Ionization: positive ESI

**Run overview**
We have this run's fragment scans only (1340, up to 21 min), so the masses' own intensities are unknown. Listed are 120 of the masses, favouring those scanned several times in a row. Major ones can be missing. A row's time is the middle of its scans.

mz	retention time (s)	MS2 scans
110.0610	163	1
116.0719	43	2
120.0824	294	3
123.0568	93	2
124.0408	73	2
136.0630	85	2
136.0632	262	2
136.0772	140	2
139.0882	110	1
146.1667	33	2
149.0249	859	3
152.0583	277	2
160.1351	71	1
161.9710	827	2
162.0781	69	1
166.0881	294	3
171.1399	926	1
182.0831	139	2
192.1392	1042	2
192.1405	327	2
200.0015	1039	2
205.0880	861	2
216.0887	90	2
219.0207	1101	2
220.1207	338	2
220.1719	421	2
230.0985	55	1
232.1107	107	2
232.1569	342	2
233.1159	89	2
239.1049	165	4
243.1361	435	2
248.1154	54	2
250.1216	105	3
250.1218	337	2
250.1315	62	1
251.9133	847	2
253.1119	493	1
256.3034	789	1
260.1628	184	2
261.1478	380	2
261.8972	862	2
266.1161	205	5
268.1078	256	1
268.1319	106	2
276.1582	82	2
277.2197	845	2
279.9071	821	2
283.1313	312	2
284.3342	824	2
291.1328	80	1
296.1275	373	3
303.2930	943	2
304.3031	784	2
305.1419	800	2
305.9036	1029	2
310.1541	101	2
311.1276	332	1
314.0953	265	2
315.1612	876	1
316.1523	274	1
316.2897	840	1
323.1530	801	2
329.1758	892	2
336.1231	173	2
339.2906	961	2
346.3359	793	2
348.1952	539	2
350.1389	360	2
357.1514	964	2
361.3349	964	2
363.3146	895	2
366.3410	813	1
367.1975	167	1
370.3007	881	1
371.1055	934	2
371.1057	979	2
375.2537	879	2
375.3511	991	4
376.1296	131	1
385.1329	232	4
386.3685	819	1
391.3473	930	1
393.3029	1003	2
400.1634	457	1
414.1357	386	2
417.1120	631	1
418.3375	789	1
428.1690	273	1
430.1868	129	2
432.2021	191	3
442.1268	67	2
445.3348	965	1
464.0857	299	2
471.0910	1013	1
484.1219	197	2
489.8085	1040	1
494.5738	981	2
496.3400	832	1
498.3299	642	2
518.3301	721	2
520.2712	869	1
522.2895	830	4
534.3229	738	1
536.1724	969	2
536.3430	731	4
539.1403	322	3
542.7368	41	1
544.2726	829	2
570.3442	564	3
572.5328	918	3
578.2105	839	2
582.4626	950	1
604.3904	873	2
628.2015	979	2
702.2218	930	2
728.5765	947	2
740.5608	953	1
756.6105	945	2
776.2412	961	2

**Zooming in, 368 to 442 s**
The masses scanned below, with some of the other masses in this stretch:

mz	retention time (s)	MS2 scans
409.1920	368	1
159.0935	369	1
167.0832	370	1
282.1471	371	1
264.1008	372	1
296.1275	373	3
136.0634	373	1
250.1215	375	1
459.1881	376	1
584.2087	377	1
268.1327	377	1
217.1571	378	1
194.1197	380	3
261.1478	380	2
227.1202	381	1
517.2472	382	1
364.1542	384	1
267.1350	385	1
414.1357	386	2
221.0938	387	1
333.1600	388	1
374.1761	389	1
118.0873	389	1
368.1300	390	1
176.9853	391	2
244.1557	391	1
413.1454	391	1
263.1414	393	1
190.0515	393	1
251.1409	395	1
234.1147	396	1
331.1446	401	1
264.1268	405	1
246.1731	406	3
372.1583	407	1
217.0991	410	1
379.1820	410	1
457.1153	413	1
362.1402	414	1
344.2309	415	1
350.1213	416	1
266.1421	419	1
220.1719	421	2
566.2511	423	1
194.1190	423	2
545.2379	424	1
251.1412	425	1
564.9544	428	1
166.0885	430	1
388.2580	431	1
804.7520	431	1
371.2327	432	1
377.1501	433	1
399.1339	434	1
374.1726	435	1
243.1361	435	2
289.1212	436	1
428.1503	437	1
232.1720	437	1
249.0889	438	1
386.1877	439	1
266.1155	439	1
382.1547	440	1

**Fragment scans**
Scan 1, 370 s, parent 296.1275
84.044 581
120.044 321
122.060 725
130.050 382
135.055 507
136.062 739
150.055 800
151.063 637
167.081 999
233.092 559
Likely formula C13H17N3O5 ([M+H]+, ion C13H18N3O5+). Class: Carboxylic acids and derivatives.
Ranked candidates for C13H17N3O5 [M+H]+: 19% COC(=O)c1ccc(NNC(=O)CCC(N)C(=O)O)cc1 (in silico) | 81% other
Peak formulas, by exact mass: 233.092 = C12H13N2O3+ loss of CH5NO2 | 167.081 = C8H11N2O2+ | 150.055 = C8H8NO2+ | 136.062 = C4H10NO4+ | 135.055 = C7H7N2O+ | 130.050 = C5H8NO3+ | 122.060 = C7H8NO+ | 120.044 = C7H6NO+ | 84.044 = C4H6NO+

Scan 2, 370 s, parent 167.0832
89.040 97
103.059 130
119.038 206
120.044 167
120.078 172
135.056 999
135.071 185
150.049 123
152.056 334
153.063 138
Likely formula C8H10N2O2 ([M+H]+, ion C8H11N2O2+).
Peak formulas, by exact mass: 135.056 = C7H7N2O+ loss of CH4O | 120.044 = C7H6NO+ loss of CH5NO | 89.040 = C7H5+ loss of CH6N2O2

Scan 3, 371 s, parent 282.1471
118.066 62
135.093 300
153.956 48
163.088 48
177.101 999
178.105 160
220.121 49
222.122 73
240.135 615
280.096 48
Neutral losses: C2H2O to 240.135. Candidate ion formulas, none certain: C13H20N3O4+, score 0.33. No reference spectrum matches.

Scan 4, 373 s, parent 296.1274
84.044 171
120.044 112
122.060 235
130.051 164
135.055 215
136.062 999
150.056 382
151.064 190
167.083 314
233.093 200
Likely formula C13H17N3O5 ([M+H]+, ion C13H18N3O5+). Class: Carboxylic acids and derivatives.
Ranked candidates for C13H17N3O5 [M+H]+: 19% COC(=O)c1ccc(NNC(=O)CCC(N)C(=O)O)cc1 (in silico) | 81% other
Peak formulas, by exact mass: 233.093 = C12H13N2O3+ loss of CH5NO2 | 167.083 = C8H11N2O2+ | 150.056 = C8H8NO2+ | 136.062 = C4H10NO4+ | 135.055 = C7H7N2O+ | 130.051 = C5H8NO3+ | 122.060 = C7H8NO+ | 120.044 = C7H6NO+ | 84.044 = C4H6NO+

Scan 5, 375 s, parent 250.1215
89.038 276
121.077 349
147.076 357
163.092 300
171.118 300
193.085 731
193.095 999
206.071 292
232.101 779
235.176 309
Neutral losses: C5H7NO3 to 121.077. No confident formula. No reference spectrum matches.

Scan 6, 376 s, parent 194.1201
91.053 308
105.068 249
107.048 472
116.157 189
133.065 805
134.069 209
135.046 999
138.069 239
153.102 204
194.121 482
Composition C11H16NO2+; not identified further.
Peak formulas, by exact mass: 135.046 = C8H7O2+ loss of C3H9N | 133.065 = C9H9O+ loss of C2H7NO | 107.048 = C7H7O+ loss of C4H9NO | 91.053 = C7H7+

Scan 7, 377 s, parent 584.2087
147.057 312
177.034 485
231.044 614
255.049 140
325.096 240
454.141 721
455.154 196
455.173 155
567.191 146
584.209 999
Candidate ion formulas, none certain: C32H30N3O8+, score 0.28; C26H32F2N3O10+, score 0.14. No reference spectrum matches.

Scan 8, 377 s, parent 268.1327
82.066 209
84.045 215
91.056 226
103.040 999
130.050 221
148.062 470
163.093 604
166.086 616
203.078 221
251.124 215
By mass alone: 84.045 C4H6NO+. No confident formula. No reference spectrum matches.

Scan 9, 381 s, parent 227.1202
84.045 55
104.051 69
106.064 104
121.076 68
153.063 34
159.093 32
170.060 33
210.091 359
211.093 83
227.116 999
Tentative composition C14H15N2O+.
Peak formulas, by exact mass: 227.116 = C14H15N2O+ precursor | 210.091 = C14H12NO+ loss of NH3 | 170.060 = C11H8NO+ loss of C3H7N | 159.093 = C10H11N2+ loss of C4H4O | 121.076 = C7H9N2+ | 106.064 = C7H8N+ | 104.051 = C7H6N+ | 84.045 = C4H6NO+

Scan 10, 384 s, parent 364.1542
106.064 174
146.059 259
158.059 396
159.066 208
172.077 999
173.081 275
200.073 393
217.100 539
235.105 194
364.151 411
No confident formula. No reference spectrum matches.

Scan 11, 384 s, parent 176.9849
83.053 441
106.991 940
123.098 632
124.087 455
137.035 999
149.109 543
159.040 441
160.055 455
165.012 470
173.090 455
No confident formula. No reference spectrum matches.

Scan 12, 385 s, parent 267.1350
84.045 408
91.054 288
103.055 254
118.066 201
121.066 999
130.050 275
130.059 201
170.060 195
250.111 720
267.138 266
Tentative composition C13H19N2O4+.
Ranked candidates for C13H18N2O4 [M+H]+: 18% gamma-glutamyltyramine, NC(CCC(=O)NCCc1ccc(O)cc1)C(=O)O | 8% NC(=O)CCC(NCCc1ccc(O)cc1)C(=O)O | 74% other
Peak formulas, by exact mass: 170.060 = C11H8NO+ | 130.050 = C5H8NO3+ | 121.066 = C8H9O+ | 118.066 = C8H8N+ | 103.055 = C8H7+ | 91.054 = C7H7+ | 84.045 = C4H6NO+

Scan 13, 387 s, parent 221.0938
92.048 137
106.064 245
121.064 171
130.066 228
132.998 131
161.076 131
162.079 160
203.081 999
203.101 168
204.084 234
Tentative composition C11H13N2O3+.
Peak formulas, by exact mass: 203.081 = C11H11N2O2+ loss of H2O | 130.066 = C9H8N+ loss of C2H5NO3 | 121.064 = C8H9O+ | 106.064 = C7H8N+ | 92.048 = C6H6N+

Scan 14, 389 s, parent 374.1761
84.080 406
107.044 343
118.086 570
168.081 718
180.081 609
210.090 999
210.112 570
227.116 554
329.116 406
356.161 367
Neutral losses: H2O to 356.161, C2H7N to 329.116. By mass alone: 118.086 C5H12NO2+, 84.080 C5H10N+. Candidate ion formulas, none certain: C16H28N3O5S+, score 0.08. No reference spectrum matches.

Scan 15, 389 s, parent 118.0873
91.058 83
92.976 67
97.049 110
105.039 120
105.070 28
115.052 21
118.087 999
Tentative composition C5H12NO2+.

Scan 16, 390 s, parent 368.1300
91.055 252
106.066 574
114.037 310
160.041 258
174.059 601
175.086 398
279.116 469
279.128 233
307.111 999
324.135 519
Tentative composition C16H22N3O5S+. The call may need more than this one scan.
Ranked candidates for C16H21N3O5S [M+H]+: 24% CC1(C)SC(C(NC(=O)C(N)c2ccccc2)C(=O)O)NC1C(=O)O | 76% other
Peak formulas, by exact mass: 324.135 = C15H22N3O3S+ loss of CO2 | 307.111 = C15H19N2O3S+ loss of CH3NO2 | 279.116 = C14H19N2O2S+ loss of C2H3NO3 | 175.086 = C10H11N2O+ | 174.059 = C7H12NO2S+ | 114.037 = C5H8NS+ | 106.066 = C7H8N+ | 91.055 = C7H7+

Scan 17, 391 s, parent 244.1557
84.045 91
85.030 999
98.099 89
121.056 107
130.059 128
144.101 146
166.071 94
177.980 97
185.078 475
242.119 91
Lipid: CAR 5:1 (C12H21NO4, [M+H]+). The chain is known only by its carbons and double bonds.
Peak formulas, by exact mass: 144.101 = C7H14NO2+ | 85.030 = C4H5O2+ | 84.045 = C4H6NO+

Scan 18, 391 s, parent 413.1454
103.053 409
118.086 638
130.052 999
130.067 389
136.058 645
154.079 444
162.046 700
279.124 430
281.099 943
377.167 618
Tentatively N6-Threonylcarbamoyladenosine, CC(O)C(NC(=O)Nc1ncnc2c1ncn2C1OC(CO)C(O)C1O)C(=O)O or a related isomer (C15H20N6O8, [M+H]+).
Ranked candidates for C15H20N6O8 [M+H]+: 43% N6-Threonylcarbamoyladenosine, CC(O)C(NC(=O)Nc1ncnc2c1ncn2C1OC(CO)C(O)C1O)C(=O)O | 57% other
Peak formulas, by exact mass: 281.099 = C10H13N6O4+ | 118.086 = C5H12NO2+ | 103.053 = C8H7+

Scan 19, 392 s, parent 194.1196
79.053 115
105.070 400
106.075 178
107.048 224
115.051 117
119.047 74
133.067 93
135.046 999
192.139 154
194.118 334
Composition C11H16NO2+; not identified further.
Peak formulas, by exact mass: 194.118 = C11H16NO2+ precursor | 135.046 = C8H7O2+ loss of C3H9N | 107.048 = C7H7O+ loss of C4H9NO | 105.070 = C8H9+ loss of C3H7NO2 | 79.053 = C6H7+

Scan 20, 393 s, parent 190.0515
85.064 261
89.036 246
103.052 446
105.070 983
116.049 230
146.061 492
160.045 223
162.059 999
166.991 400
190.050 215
Tentative composition C10H8NO3+. Some main peaks are unassigned, so the spectrum may be mixed.

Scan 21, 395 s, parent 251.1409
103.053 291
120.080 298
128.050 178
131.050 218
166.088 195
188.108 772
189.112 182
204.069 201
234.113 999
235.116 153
Likely formula C13H18N2O3 ([M+H]+, ion C13H19N2O3+). Class: Carboxylic acids and derivatives.
Ranked candidates for C13H18N2O3 [M+H]+: 21% 2-(4-aminobutanoylamino)-3-phenylpropanoic acid, NCCCC(=O)NC(Cc1ccccc1)C(=O)O (in silico) | 79% other
Peak formulas, by exact mass: 234.113 = C13H16NO3+ loss of NH3 | 188.108 = C12H14NO+ loss of CH5NO2 | 166.088 = C9H12NO2+ loss of C4H7NO | 131.050 = C9H7O+ | 128.050 = C9H6N+ | 120.080 = C8H10N+ | 103.053 = C8H7+

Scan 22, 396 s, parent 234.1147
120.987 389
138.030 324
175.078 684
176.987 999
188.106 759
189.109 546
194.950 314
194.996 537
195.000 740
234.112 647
Appears at about the same time as scan 21, and the two masses fit one molecule, C13H18N2O3, as [M+H]+ there and [M+H-NH3]+ here. The ion is then C13H16NO3+.

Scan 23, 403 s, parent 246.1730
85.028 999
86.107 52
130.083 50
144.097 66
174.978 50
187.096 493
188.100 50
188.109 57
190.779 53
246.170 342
Composition C12H24NO4+; not identified further.
Peak formulas, by exact mass: 246.170 = C12H24NO4+ precursor | 187.096 = C9H15O4+ loss of C3H9N | 85.028 = C4H5O2+

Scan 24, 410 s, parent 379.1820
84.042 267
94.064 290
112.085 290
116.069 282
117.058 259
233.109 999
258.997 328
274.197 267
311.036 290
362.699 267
By mass alone: 116.069 C5H10NO2+. No confident formula. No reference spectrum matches.

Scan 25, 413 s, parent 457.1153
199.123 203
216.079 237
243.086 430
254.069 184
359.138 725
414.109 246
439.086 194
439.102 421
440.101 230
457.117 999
Tentatively flavin mononucleotide, Cc1cc2nc3c(O)nc(=O)nc-3n(CC(O)C(O)C(O)COP(=O)(O)O)c2cc1C (C17H21N4O9P, [M+H]+). Class: Pteridines and derivatives.
Ranked candidates for C17H21N4O9P [M+H]+: 57% flavin mononucleotide, Cc1cc2nc3c(O)nc(=O)nc-3n(CC(O)C(O)C(O)COP(=O)(O)O)c2cc1C | 11% Cc1ccc2c(nc3c(=O)[nH]c(=O)nc-3n2CC(O)C(O)C(O)COP(=O)(O)O)c1C | 9% Cc1cc2nc3c(=O)[nH]c(=O)nc-3n(CC(O)C(OP(=O)(O)O)C(O)CO)c2cc1C | 7% Cc1cc2nc3c(=O)[nH]c(=O)nc-3n(CC(O)C(O)C(CO)OP(=O)(O)O)c2cc1C | 4% Cc1cc2nc3c(=O)[nH]c(=O)nc-3n(CC(OP(=O)(O)O)C(O)C(O)CO)c2cc1C | 12% other
Peak formulas, by exact mass: 457.117 = C17H22N4O9P+ precursor | 439.102 = C17H20N4O8P+ loss of H2O | 414.109 = C16H21N3O8P+ loss of HNCO | 359.138 = C17H19N4O5+ loss of H3PO4 | 254.069 = C10H13N3O3P+

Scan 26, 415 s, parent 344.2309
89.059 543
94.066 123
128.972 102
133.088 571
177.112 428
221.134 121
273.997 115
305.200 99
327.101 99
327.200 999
Tentatively heptaethylene glycol, OCCOCCOCCOCCOCCOCCOCCO (C14H30O8, [M+NH4]+).
Ranked candidates for C14H30O8 [M+NH4]+: 61% heptaethylene glycol, OCCOCCOCCOCCOCCOCCOCCO | 39% other
Peak formulas, by exact mass: 327.200 = C14H31O8+ loss of NH3 | 177.112 = C8H17O4+ | 133.088 = C6H13O3+ | 89.059 = C4H9O2+

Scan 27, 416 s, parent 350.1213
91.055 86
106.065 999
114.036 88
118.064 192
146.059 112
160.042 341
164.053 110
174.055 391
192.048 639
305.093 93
Likely Ampicillin, CC1(C)SC2C(NC(=O)C(N)c3ccccc3)C(=O)N2C1C(=O)O or a close isomer (C16H19N3O4S, [M+H]+). Class: Lactams. A better scan would help confirm this.
Peak formulas, by exact mass: 305.093 = C15H17N2O3S+ loss of CH3NO | 192.048 = C10H10NOS+ | 174.055 = C10H8NO2+ | 164.053 = C9H10NS+ | 160.042 = C6H10NO2S+ | 146.059 = C9H8NO+ | 118.064 = C8H8N+ | 114.036 = C5H8NS+ | 106.065 = C7H8N+ | 91.055 = C7H7+

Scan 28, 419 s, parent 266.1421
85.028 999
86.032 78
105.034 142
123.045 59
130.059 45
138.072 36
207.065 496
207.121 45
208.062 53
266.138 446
Composition C14H20NO4+; not identified further.
Peak formulas, by exact mass: 266.138 = C14H20NO4+ precursor | 208.062 = C10H10NO4+ loss of C4H10 | 207.065 = C11H11O4+ loss of C3H9N | 123.045 = C7H7O2+ | 105.034 = C7H5O+ | 85.028 = C4H5O2+

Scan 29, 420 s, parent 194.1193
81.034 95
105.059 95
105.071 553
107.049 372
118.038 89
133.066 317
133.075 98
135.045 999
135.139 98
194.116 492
Composition C11H16NO2+; not identified further.
Peak formulas, by exact mass: 194.116 = C11H16NO2+ precursor | 135.045 = C8H7O2+ loss of C3H9N | 133.066 = C9H9O+ loss of C2H7NO | 107.049 = C7H7O+ loss of C4H9NO | 105.071 = C8H9+ loss of C3H7NO2 | 81.034 = C5H5O+

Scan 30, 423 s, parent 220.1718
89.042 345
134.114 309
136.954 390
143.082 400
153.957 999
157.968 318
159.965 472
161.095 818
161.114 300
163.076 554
Tentative composition C14H22NO+. Some main peaks are unassigned, so the spectrum may be mixed.

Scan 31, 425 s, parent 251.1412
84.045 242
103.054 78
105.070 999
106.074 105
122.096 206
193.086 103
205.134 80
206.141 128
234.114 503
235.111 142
Likely formula C13H18N2O3 ([M+H]+, ion C13H19N2O3+). Class: Carboxylic acids and derivatives.
Ranked candidates for C13H18N2O3 [M+H]+: 23% 2-amino-5-oxo-5-(2-phenylethylamino)pentanoic acid, NC(CCC(=O)NCCc1ccccc1)C(=O)O (in silico) | 77% other
Peak formulas, by exact mass: 234.114 = C13H16NO3+ loss of NH3 | 205.134 = C12H17N2O+ loss of CH2O2 | 193.086 = C11H13O3+ loss of C2H6N2 | 122.096 = C8H12N+ | 105.070 = C8H9+ | 103.054 = C8H7+ | 84.045 = C4H6NO+

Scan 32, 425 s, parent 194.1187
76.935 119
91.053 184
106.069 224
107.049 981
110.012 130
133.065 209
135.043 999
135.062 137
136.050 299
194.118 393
Composition C11H16NO2+; not identified further.
Peak formulas, by exact mass: 194.118 = C11H16NO2+ precursor | 135.043 = C8H7O2+ loss of C3H9N | 133.065 = C9H9O+ loss of C2H7NO | 107.049 = C7H7O+ loss of C4H9NO | 91.053 = C7H7+

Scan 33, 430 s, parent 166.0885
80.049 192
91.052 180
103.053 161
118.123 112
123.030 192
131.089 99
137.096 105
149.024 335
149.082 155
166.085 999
Likely formula C9H11NO2 ([M+H]+, ion C9H12NO2+).

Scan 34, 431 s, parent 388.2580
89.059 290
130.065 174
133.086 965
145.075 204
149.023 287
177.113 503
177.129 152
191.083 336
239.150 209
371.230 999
Tentative composition C16H38NO9+.
Peak formulas, by exact mass: 371.230 = C16H35O9+ loss of NH3 | 239.150 = C10H23O6+ | 177.129 = C12H17O+ | 177.113 = C8H17O4+ | 149.023 = C8H5O3+ | 133.086 = C6H13O3+ | 89.059 = C4H9O2+

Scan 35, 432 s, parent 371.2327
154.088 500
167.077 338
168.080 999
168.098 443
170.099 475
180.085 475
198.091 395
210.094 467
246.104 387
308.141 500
By mass alone: 154.088 C8H12NO2+. No confident formula. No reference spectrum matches.

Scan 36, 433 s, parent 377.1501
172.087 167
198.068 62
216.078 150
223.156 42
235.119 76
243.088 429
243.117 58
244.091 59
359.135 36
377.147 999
[M+H]+ of C17H20N4O6, probably Riboflavin, Cc1cc2nc3c(=O)[nH]c(=O)nc-3n(CC(O)C(O)C(O)CO)c2cc1C. Class: Pteridines and derivatives.
Ranked candidates for C17H20N4O6 [M+H]+: 89% Riboflavin, Cc1cc2nc3c(=O)[nH]c(=O)nc-3n(CC(O)C(O)C(O)CO)c2cc1C | 11% other
Peak formulas, by exact mass: 377.147 = C17H21N4O6+ precursor | 359.135 = C17H19N4O5+ loss of H2O | 216.078 = C11H10N3O2+ | 172.087 = C10H10N3+

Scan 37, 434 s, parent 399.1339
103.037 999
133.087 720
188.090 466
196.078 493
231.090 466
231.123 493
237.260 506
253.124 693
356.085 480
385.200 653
Comes out with scan 36, and the two masses fit one molecule, C17H20N4O6, as [M+H]+ there and [M+Na]+ here. [M+Na]+ of C17H20N4O6, probably Riboflavin, Cc1cc2nc3c(=O)[nH]c(=O)nc-3n(CC(O)C(O)C(O)CO)c2cc1C. Class: Pteridines and derivatives. This ion alone may not settle the call.
Peak formulas, by exact mass: 356.085 = C15H15N3NaO6+ loss of C2H5N | 196.078 = C13H10NO+ | 133.087 = C6H13O3+

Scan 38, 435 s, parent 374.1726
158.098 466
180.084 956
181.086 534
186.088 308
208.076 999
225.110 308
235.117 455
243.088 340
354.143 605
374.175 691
No confident formula. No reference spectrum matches.

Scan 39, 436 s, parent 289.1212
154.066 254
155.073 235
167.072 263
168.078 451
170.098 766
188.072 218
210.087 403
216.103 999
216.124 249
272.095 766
Likely formula C15H16N2O4 ([M+H]+, ion C15H17N2O4+).
Ranked candidates for C15H16N2O4 [M+H]+: 14% O=C(O)CCC1NC(C(=O)O)Cc2c1[nH]c1ccccc21 | 86% other
Peak formulas, by exact mass: 272.095 = C15H14NO4+ loss of NH3 | 216.103 = C13H14NO2+ loss of C2H3NO2 | 188.072 = C11H10NO2+ | 170.098 = C12H12N+ | 167.072 = C9H11O3+ | 154.066 = C11H8N+

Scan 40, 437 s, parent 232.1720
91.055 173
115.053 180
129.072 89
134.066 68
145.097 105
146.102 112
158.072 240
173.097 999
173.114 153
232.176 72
Tentative composition C15H22NO+.
Peak formulas, by exact mass: 173.097 = C12H13O+ loss of C3H9N | 115.053 = C9H7+ | 91.055 = C7H7+

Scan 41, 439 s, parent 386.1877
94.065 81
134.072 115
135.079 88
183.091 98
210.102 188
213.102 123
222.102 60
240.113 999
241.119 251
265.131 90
No confident formula. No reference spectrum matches.

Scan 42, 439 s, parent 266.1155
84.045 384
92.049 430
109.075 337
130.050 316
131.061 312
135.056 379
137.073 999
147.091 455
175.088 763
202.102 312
Neutral losses: C5H7NO3 to 137.073. Candidate ion formulas, none certain: C12H16N3O4+, score 0.35. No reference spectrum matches.

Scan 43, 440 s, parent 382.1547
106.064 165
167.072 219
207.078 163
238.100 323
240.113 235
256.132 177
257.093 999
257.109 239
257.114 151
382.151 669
No confident formula. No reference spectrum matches.

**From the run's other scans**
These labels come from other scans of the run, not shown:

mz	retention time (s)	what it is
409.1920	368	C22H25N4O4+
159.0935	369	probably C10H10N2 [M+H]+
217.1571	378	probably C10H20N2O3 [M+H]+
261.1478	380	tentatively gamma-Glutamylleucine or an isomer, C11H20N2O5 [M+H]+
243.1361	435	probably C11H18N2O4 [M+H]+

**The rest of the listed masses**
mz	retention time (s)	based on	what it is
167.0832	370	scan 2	probably C8H10N2O2 [M+H]+
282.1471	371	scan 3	unlabelled
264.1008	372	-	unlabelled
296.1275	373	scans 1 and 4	probably C13H17N3O5 [M+H]+
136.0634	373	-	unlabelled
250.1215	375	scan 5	unlabelled
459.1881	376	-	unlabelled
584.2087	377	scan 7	unlabelled
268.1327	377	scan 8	unlabelled
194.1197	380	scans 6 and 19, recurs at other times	C11H16NO2+ (perhaps background, or a peak's tail)
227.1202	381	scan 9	tentatively C14H15N2O+
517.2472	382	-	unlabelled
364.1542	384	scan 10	unlabelled
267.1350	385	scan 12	tentatively C13H19N2O4+
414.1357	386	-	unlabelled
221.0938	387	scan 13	tentatively C11H13N2O3+
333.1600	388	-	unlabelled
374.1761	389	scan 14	unlabelled
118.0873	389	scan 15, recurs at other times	tentatively C5H12NO2+ (perhaps background, or a peak's tail)
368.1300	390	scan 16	tentatively C16H22N3O5S+
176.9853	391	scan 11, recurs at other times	unlabelled (perhaps background, or a peak's tail)
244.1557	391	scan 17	CAR 5:1, C12H21NO4 [M+H]+
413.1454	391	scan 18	tentatively N6-Threonylcarbamoyladenosine or an isomer, C15H20N6O8 [M+H]+
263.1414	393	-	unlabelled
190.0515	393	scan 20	tentatively C10H8NO3+ (the spectrum may be mixed)
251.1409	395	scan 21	probably C13H18N2O3 [M+H]+
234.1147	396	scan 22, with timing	probably [M+H-NH3]+ of the molecule that gives 251.1409 (C13H18N2O3)
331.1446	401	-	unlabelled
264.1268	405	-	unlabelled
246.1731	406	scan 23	C12H24NO4+
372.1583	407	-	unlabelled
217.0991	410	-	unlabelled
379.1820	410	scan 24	unlabelled
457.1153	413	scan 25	tentatively flavin mononucleotide, C17H21N4O9P [M+H]+
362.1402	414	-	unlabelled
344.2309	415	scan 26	tentatively heptaethylene glycol, C14H30O8 [M+NH4]+, usually a lab contaminant
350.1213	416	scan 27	likely Ampicillin or an isomer, C16H19N3O4S [M+H]+
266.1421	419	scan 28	C14H20NO4+
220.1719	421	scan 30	tentatively C14H22NO+ (the spectrum may be mixed)
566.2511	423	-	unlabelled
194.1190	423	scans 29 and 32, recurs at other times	C11H16NO2+ (perhaps background, or a peak's tail)
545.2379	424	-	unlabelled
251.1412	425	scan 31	probably C13H18N2O3 [M+H]+
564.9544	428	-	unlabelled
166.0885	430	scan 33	probably C9H11NO2 [M+H]+
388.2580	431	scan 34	tentatively C16H38NO9+, in a PEG-type series, so probably a contaminant
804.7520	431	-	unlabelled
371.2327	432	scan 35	unlabelled
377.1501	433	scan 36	likely Riboflavin, C17H20N4O6 [M+H]+
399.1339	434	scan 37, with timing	probably [M+Na]+ of the molecule that gives 377.1501 (likely Riboflavin)
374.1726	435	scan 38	unlabelled
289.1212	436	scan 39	probably C15H16N2O4 [M+H]+
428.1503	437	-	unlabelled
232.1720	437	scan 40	tentatively C15H22NO+
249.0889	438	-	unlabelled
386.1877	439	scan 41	unlabelled
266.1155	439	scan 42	unlabelled
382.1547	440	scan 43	unlabelled

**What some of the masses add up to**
- At 395 s, 2 masses probably come from one molecule, C13H18N2O3: 251.1409 [M+H]+ and 234.1147 [M+H-NH3]+.
- At 433 s, 2 masses probably come from one molecule, likely Riboflavin (C17H20N4O6): 377.1501 [M+H]+ and 399.1339 [M+Na]+.